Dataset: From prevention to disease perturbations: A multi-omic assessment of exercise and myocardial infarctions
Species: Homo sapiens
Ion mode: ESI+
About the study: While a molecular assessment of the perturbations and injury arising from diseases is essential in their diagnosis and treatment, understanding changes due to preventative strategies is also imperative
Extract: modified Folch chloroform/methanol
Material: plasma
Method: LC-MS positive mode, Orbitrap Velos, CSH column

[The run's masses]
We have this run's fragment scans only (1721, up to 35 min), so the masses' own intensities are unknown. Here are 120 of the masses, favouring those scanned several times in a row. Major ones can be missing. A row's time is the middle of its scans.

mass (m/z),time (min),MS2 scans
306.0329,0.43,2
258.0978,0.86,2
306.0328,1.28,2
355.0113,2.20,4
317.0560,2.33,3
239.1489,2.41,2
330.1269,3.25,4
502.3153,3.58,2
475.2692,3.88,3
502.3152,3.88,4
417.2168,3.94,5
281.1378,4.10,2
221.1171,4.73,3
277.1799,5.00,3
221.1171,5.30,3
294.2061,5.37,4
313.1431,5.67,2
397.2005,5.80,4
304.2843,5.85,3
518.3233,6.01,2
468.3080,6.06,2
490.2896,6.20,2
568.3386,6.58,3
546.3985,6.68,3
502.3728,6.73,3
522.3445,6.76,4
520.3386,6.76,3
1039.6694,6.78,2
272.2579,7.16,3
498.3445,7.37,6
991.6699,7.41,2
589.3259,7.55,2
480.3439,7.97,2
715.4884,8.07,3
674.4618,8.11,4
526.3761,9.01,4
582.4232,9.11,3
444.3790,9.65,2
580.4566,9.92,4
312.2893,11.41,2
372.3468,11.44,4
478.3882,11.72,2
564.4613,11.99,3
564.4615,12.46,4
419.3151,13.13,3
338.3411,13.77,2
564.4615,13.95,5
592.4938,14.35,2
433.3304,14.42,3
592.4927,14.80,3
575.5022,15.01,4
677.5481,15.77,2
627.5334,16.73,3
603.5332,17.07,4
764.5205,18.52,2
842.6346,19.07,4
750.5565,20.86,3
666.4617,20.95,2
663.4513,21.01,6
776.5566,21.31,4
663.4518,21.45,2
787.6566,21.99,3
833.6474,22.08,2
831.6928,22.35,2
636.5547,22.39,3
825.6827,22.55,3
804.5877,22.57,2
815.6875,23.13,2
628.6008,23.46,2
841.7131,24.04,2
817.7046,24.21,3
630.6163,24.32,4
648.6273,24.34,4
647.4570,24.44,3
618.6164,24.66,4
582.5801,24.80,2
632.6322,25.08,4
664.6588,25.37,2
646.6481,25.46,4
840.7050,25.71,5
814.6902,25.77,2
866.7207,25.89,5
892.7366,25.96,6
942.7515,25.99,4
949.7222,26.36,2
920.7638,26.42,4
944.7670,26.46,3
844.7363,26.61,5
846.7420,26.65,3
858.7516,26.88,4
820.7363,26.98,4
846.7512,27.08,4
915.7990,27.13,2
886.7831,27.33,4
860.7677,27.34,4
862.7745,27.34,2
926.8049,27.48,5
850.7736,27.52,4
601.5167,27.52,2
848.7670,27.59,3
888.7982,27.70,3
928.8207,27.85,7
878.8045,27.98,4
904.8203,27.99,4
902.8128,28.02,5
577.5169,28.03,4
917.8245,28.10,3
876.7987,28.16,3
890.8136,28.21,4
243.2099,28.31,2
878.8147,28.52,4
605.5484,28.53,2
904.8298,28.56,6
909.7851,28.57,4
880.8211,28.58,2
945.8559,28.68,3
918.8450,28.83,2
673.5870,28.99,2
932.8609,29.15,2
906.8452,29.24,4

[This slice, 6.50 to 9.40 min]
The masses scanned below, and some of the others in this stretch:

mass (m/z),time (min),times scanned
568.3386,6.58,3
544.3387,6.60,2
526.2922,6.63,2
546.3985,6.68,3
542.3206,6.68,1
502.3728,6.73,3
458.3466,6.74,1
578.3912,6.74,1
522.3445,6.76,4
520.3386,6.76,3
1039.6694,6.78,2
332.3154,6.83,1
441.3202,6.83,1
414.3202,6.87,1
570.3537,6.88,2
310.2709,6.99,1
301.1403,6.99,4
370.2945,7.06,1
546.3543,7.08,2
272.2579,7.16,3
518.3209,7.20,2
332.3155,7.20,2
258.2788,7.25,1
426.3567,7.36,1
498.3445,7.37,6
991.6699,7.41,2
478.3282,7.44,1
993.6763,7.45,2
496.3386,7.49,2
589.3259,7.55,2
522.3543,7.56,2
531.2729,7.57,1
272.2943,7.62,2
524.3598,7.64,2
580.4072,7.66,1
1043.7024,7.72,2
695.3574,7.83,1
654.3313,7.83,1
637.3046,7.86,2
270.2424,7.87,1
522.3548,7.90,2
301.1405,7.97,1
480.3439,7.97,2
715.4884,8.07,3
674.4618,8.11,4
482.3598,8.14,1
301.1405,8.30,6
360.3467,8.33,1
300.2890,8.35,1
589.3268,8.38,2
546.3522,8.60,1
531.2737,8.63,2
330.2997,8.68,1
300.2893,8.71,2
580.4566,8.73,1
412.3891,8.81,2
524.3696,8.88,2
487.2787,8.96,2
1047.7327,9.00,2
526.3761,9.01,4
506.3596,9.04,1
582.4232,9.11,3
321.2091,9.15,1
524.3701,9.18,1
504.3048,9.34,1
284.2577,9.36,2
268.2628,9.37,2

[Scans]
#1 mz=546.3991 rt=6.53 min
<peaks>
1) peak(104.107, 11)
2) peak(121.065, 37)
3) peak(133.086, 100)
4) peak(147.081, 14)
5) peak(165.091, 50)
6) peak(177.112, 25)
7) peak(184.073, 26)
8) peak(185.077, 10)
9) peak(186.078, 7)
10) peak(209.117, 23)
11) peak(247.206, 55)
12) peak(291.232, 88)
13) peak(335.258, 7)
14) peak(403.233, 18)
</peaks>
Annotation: Tentatively CCCCCCCCCc1ccc(OCCOCCOCCOCCOCCOCCOCCO)cc1 or a related isomer (C29H52O8, [M+NH4]+).
Peak formulas, by exact mass:
- 403.233 C20H35O8+
- 291.232 C19H31O2+
- 247.206 C17H27O+
- 209.117 C12H17O3+
- 165.091 C10H13O2+
- 147.081 C10H11O+
- 121.065 C8H9O+
Candidates for C29H52O8 [M+NH4]+, with the chance of each:
- CCCCCCCCCc1ccc(OCCOCCOCCOCCOCCOCCOCCO)cc1 21%
- CCCCCCC(C)(C)c1ccc(OCCOCCOCCOCCOCCOCCOCCO)cc1 17%
- something else 62%

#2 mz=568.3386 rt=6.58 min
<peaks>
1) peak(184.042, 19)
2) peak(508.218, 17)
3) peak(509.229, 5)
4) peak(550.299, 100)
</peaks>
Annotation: Composition C30H51NO7P+; not identified further. This scan alone may not settle the call. Much of the strong signal is not assigned to this ion.

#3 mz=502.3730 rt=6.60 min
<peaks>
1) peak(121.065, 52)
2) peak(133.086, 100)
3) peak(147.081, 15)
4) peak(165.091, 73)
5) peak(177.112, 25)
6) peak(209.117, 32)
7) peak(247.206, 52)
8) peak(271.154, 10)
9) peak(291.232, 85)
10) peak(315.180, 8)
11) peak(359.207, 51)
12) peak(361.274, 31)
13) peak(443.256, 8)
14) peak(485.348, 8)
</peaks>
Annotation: Tentatively CCCCCCCCCc1ccc(OCCOCCOCCOCCOCCOCCO)cc1 or a related isomer (C27H48O7, [M+NH4]+). Likely class: Benzene and substituted derivatives.
Peak formulas, by exact mass:
- 485.348 C27H49O7+
- 359.207 C18H31O7+
- 315.180 C16H27O6+
- 271.154 C14H23O5+
- 247.206 C17H27O+
- 209.117 C12H17O3+
- 165.091 C10H13O2+
- 147.081 C10H11O+
- 121.065 C8H9O+
Candidates for C27H48O7 [M+NH4]+, with the chance of each:
- CCCCCCCCCc1ccc(OCCOCCOCCOCCOCCOCCO)cc1 37%
- CCCCCCC(C)(C)c1ccc(OCCOCCOCCOCCOCCOCCO)cc1 29%
- CCC(C)CCC(CC)c1ccc(OCCOCCOCCOCCOCCOCCO)cc1 4%
- something else 30%

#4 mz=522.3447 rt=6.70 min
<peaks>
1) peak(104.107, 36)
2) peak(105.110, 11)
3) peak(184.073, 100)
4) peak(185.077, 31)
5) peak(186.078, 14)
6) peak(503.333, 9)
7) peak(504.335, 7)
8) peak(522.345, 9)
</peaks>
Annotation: Likely the lipid LPC 18:2 (C26H50NO7P, [M+H]+). The selected precursor is its M+2 isotope peak.

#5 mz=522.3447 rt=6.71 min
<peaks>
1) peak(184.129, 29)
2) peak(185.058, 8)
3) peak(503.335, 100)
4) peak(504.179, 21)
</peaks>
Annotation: Likely the lipid LPC 18:2 (C26H50NO7P, [M+H]+). The selected precursor is its M+2 isotope peak.

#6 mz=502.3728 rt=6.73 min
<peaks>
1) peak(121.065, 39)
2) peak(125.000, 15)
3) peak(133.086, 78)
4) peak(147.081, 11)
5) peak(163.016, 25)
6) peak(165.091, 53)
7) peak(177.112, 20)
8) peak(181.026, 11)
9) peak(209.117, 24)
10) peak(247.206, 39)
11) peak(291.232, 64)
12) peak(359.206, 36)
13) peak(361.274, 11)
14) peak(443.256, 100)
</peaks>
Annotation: Best ion formula, uncertain: C27H52NO7+.
Peak formulas, by exact mass:
- 359.206 C18H31O7+
- 247.206 C17H27O+
- 209.117 C12H17O3+
- 165.091 C10H13O2+
- 147.081 C10H11O+
- 121.065 C8H9O+

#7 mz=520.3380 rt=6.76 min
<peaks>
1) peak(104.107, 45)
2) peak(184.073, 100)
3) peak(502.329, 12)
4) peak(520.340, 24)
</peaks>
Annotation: Level 3: LPC 18:2 | C26H50NO7P | [M+H]+. Double-bond position and branching are not determined.
Peak formulas, by exact mass:
- 520.340 precursor
- 502.329 C26H49NO6P+
- 184.073 C5H15NO4P+
- 104.107 C5H14NO+

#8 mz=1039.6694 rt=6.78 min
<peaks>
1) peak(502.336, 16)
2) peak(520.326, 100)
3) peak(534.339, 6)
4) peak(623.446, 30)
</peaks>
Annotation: Elutes with scan 7, and together they fit one molecule, C26H50NO7P, as [M+H]+ there and [2M+H]+ here. So this ion is probably C52H101N2O14P2+.

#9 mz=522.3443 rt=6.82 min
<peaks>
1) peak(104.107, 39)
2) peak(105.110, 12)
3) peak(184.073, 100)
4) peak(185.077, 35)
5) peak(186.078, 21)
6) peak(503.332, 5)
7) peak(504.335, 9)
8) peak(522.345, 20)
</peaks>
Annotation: Likely the lipid LPC 18:2 (C26H50NO7P, [M+H]+). The selected precursor is its M+2 isotope peak.

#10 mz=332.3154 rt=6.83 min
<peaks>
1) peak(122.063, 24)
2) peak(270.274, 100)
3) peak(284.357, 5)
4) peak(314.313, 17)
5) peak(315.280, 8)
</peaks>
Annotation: Composition C19H42NO3+; not identified further. This scan alone may not settle the call.

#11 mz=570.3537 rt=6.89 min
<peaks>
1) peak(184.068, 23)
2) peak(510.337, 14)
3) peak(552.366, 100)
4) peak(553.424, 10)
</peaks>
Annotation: Best ion formula, uncertain: C30H53NO7P+. Much of the strong signal is not assigned to this ion.

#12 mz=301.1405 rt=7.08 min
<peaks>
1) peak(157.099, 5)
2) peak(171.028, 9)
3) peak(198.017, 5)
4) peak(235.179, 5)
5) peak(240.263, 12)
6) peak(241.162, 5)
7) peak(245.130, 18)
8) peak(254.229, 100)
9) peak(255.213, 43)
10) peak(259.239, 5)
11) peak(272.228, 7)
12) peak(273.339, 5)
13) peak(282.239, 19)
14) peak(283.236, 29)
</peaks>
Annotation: Best ion formula, uncertain: C16H22NaO4+. This scan alone may not settle the call.

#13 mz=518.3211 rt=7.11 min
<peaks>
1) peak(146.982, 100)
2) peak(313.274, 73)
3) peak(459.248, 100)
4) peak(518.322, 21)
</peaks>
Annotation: A weak lead: LPC 16:0, C24H50NO7P, [M+Na]+.
Peak formulas, by exact mass:
- 518.322 precursor
- 459.248 C21H41NaO7P+
- 313.274 C19H37O3+
- 146.982 C2H5NaO4P+

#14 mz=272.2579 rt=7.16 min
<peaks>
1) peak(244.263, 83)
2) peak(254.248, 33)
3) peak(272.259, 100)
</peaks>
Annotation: C16H34NO2+; most likely C16H33NO2 as [M+H]+. No structure assigned.
Peak formulas, by exact mass:
- 272.259 precursor
- 254.248 C16H32NO+
- 244.263 C15H34NO+

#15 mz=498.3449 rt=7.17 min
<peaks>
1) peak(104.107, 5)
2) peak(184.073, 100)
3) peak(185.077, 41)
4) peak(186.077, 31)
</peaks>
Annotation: Best ion formula, uncertain: C24H51NO7P+. The selected precursor is its M+2 isotope peak.

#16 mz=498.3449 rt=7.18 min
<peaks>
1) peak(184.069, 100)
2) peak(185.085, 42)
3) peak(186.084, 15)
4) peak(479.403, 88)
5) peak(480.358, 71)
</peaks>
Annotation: Best ion formula, uncertain: C24H51NO7P+. The selected precursor is its M+2 isotope peak.

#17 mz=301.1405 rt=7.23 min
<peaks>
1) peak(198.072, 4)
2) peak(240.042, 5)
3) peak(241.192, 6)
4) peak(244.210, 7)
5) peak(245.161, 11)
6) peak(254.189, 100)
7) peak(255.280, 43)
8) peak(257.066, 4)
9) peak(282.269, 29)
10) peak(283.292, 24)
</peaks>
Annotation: Best ion formula, uncertain: C16H22NaO4+. This scan alone may not settle the call.

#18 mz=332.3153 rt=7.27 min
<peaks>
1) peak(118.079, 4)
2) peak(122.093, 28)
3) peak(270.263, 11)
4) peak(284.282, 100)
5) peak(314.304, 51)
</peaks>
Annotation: Best ion formula, uncertain: C19H42NO3+. This scan alone may not settle the call.

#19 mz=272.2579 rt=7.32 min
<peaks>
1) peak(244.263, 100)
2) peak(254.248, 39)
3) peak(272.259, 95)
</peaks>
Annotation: C16H34NO2+; most likely C16H33NO2 as [M+H]+. No structure assigned.
Peak formulas, by exact mass:
- 272.259 precursor
- 254.248 C16H32NO+
- 244.263 C15H34NO+

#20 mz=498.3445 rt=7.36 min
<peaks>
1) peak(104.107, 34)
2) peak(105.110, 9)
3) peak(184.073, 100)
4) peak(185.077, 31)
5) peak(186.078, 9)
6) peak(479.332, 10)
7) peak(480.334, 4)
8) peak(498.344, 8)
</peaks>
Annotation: Composition C24H51NO7P+; not identified further. Likely class: Glycerophospholipids. The selected precursor is its M+2 isotope peak.

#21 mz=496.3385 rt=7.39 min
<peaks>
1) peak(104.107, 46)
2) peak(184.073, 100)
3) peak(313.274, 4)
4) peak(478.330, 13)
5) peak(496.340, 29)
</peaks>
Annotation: Level 3: LPC 16:0 | C24H50NO7P | [M+H]+. The spectrum gives chain length, not branching or attachment site.
Peak formulas, by exact mass:
- 496.340 precursor
- 478.330 C24H49NO6P+
- 313.274 C19H37O3+
- 184.073 C5H15NO4P+
- 104.107 C5H14NO+

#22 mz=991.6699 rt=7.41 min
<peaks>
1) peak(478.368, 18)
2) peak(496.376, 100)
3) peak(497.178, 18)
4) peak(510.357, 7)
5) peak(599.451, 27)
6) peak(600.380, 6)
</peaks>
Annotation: Elutes with scan 21, and the two masses fit one molecule, C24H50NO7P, as [M+H]+ there and [2M+H]+ here. The ion is then C48H101N2O14P2+.
Peak formulas, by exact mass:
- 600.380 C28H60NO8P2+
- 599.451 C34H63O8+
- 478.368 C32H48NO2+

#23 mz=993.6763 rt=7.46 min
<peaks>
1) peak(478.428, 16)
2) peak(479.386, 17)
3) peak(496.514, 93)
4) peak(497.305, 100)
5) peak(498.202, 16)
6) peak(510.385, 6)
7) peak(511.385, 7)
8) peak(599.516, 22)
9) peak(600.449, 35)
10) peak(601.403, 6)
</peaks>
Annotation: Best ion formula, uncertain: C48H101N2O14P2+. The selected precursor is its M+2 isotope peak.

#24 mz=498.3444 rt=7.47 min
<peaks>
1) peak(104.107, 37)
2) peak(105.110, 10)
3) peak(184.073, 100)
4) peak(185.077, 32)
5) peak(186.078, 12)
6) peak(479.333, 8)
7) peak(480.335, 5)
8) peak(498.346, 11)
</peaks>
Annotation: Best ion formula, uncertain: C24H51NO7P+. The selected precursor is its M+2 isotope peak.

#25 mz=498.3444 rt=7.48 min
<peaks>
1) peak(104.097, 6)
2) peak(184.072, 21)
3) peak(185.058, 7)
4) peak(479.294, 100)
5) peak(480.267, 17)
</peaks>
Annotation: Best ion formula, uncertain: C24H51NO7P+. The selected precursor is its M+2 isotope peak.

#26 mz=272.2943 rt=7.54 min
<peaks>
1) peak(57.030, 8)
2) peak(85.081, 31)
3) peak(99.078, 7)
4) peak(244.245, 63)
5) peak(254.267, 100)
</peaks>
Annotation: Best ion formula, uncertain: C17H38NO+.

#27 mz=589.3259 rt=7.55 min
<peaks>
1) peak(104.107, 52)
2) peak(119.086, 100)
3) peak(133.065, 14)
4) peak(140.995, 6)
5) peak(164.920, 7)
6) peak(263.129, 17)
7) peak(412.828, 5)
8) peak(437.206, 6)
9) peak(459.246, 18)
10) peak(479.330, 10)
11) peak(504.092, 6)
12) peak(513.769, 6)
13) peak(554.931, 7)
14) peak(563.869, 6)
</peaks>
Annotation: By mass alone: 119.086 C9H11+, 104.107 C5H14NO+.

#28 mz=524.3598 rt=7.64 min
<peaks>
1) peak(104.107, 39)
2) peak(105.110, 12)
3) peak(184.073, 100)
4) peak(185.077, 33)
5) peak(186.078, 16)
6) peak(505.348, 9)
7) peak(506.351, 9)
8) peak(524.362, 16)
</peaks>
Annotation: Best ion formula, uncertain: C26H53NO7P+. Likely class: Glycerophospholipids. The selected precursor is its M+2 isotope peak.

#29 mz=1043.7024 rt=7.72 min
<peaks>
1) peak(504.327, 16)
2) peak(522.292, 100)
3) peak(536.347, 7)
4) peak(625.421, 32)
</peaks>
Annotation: Composition C52H105N2O14P2+; not identified further. This scan alone may not settle the call. Much of the strong signal is not assigned to this ion.

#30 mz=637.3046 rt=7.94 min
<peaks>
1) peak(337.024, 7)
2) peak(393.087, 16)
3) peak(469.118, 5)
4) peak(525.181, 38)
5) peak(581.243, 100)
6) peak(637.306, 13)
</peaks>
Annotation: Losses from the precursor: C4H8 to 581.243. Candidate ion formulas, none certain: C29H49O15+ 0.89. If right, neutral C29H48O15, [M+H]+. Under C29H49O15+: assigned ions: 581.243 C25H41O15+, 525.181 C21H33O15+, 469.118 C17H25O15+, 393.087 C11H21O15+.

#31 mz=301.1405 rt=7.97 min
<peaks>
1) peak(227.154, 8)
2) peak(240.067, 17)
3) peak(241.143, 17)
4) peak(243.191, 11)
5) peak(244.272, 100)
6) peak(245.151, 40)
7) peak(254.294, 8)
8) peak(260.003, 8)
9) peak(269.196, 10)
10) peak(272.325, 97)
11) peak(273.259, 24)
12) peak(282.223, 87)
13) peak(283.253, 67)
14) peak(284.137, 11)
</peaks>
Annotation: Best ion formula, uncertain: C16H22NaO4+. This ion alone may not settle the call.

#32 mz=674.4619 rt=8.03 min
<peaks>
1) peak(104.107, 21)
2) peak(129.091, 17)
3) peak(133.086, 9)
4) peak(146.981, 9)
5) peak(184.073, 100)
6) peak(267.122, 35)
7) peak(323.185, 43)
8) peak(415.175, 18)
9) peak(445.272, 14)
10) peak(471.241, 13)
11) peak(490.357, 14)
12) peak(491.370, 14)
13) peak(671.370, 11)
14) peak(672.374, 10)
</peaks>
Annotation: By mass alone: 133.086 C6H13O3+, 129.091 C7H13O2+, 104.107 C5H14NO+.

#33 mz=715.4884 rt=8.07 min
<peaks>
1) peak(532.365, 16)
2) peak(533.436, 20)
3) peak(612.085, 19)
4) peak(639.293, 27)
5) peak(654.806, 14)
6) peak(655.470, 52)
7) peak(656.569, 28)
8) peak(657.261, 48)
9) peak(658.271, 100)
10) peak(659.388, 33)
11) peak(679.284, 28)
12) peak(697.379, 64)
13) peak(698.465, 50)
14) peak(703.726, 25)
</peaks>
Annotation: Losses from the precursor: NH3 to 698.465, C2H4O2 to 655.470.

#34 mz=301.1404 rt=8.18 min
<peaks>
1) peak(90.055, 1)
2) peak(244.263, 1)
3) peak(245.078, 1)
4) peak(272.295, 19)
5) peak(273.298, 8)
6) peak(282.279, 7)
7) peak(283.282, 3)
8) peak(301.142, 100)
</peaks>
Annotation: Composition C16H22NaO4+; not identified further. This ion alone may not settle the call.

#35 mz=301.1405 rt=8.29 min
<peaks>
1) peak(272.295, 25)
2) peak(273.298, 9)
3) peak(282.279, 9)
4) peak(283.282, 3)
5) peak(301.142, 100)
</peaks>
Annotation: Composition C16H22NaO4+; not identified further. This ion alone may not settle the call.

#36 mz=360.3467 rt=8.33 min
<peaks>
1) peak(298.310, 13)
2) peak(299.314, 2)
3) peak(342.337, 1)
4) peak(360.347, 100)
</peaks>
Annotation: C21H46NO3+; most likely C21H45NO3 as [M+H]+. No structure assigned.
Peak formulas, by exact mass:
- 360.347 precursor
- 342.337 C21H44NO2+
- 298.310 C19H40NO+
Candidates for C21H45NO3 [M+H]+, with the chance of each:
- CCCCCCCCCCCCCCCN(CCO)CCOCCO (in silico) 21%
- something else 79%

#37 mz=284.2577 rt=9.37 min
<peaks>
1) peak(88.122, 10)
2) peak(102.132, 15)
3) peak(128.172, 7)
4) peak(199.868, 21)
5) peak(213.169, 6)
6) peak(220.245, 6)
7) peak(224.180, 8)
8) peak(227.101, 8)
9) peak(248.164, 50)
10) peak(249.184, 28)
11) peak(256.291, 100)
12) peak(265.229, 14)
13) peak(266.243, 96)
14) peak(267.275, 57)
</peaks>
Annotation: Best ion formula, uncertain: C17H34NO2+. Much of the strong signal is not assigned to this ion.

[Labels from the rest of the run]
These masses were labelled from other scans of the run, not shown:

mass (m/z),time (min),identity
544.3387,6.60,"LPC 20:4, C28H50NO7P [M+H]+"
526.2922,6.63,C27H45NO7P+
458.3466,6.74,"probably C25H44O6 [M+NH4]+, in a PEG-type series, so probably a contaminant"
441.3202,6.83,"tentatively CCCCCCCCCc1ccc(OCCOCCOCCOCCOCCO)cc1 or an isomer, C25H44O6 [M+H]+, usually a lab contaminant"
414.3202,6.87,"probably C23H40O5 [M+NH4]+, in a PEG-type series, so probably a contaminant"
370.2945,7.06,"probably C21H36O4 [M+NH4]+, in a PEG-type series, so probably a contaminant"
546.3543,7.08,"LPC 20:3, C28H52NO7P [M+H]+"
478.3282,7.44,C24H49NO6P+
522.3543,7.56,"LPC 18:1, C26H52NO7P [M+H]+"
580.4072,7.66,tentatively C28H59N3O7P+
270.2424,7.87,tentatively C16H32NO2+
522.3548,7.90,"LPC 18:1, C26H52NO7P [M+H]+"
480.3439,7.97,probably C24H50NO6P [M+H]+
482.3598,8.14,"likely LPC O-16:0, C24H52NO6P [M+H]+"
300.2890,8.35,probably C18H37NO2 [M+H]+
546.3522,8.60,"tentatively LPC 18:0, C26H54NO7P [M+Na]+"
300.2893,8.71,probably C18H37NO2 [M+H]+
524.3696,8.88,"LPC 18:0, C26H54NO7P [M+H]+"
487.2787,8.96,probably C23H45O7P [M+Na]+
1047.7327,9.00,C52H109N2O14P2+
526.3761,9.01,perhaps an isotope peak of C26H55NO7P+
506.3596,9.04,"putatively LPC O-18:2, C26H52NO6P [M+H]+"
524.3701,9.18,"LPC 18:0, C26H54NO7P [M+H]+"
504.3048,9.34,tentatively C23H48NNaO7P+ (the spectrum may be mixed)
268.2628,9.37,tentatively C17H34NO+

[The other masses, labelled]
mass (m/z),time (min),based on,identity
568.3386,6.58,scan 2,probably C30H51NO7P+ (the spectrum may be mixed)
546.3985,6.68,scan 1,"tentatively CCCCCCCCCc1ccc(OCCOCCOCCOCCOCCOCCOCCO)cc1 or an isomer, C29H52O8 [M+NH4]+, usually a lab contaminant"
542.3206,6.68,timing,probably [M+Na]+ of the molecule that gives 520.3386 (LPC 18:2)
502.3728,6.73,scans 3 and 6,"tentatively CCCCCCCCCc1ccc(OCCOCCOCCOCCOCCOCCO)cc1 or an isomer, C27H48O7 [M+NH4]+, usually a lab contaminant"
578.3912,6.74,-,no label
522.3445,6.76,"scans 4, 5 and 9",perhaps an isotope peak of C26H51NO7P+
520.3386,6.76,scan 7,"LPC 18:2, C26H50NO7P [M+H]+"
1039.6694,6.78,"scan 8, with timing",probably [2M+H]+ of the molecule that gives 520.3386 (LPC 18:2)
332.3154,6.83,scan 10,probably C19H42NO3+
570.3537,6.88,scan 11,tentatively C30H53NO7P+ (the spectrum may be mixed)
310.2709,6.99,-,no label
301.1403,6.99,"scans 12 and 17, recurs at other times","tentatively C16H22NaO4+ (perhaps background, or a peak's tail)"
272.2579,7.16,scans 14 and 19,probably C16H33NO2 [M+H]+
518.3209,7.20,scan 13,"tentatively LPC 16:0, C24H50NO7P [M+Na]+"
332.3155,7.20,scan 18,tentatively C19H42NO3+
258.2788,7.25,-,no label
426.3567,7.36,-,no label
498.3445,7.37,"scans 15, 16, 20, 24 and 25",perhaps an isotope peak of C24H51NO7P+
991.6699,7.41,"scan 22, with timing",probably [2M+H]+ of the molecule that gives 496.3386 (LPC 16:0)
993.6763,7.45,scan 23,perhaps an isotope peak of C48H101N2O14P2+
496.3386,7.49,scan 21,"LPC 16:0, C24H50NO7P [M+H]+"
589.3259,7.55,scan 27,no label
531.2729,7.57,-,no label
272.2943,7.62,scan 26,tentatively C17H38NO+
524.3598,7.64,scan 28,perhaps an isotope peak of C26H53NO7P+
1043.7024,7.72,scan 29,probably C52H105N2O14P2+ (the spectrum may be mixed)
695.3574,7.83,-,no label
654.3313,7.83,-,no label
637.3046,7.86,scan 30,no label
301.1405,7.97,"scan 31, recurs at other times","tentatively C16H22NaO4+ (perhaps background, or a peak's tail)"
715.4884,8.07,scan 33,no label
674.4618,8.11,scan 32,no label
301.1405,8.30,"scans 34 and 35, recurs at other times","probably C16H22NaO4+ (perhaps background, or a peak's tail)"
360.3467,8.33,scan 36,probably C21H45NO3 [M+H]+
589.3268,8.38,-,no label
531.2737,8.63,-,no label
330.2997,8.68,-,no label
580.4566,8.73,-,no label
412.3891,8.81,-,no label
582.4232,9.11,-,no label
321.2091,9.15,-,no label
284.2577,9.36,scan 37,tentatively C17H34NO2+ (the spectrum may be mixed)

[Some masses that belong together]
- At 6.76 min, 3 masses probably come from one molecule, LPC 18:2 (C26H50NO7P): 520.3386 [M+H]+, 542.3206 [M+Na]+ and 1039.6694 [2M+H]+.
- At 7.49 min, 2 masses probably come from one molecule, LPC 16:0 (C24H50NO7P): 496.3386 [M+H]+ and 991.6699 [2M+H]+.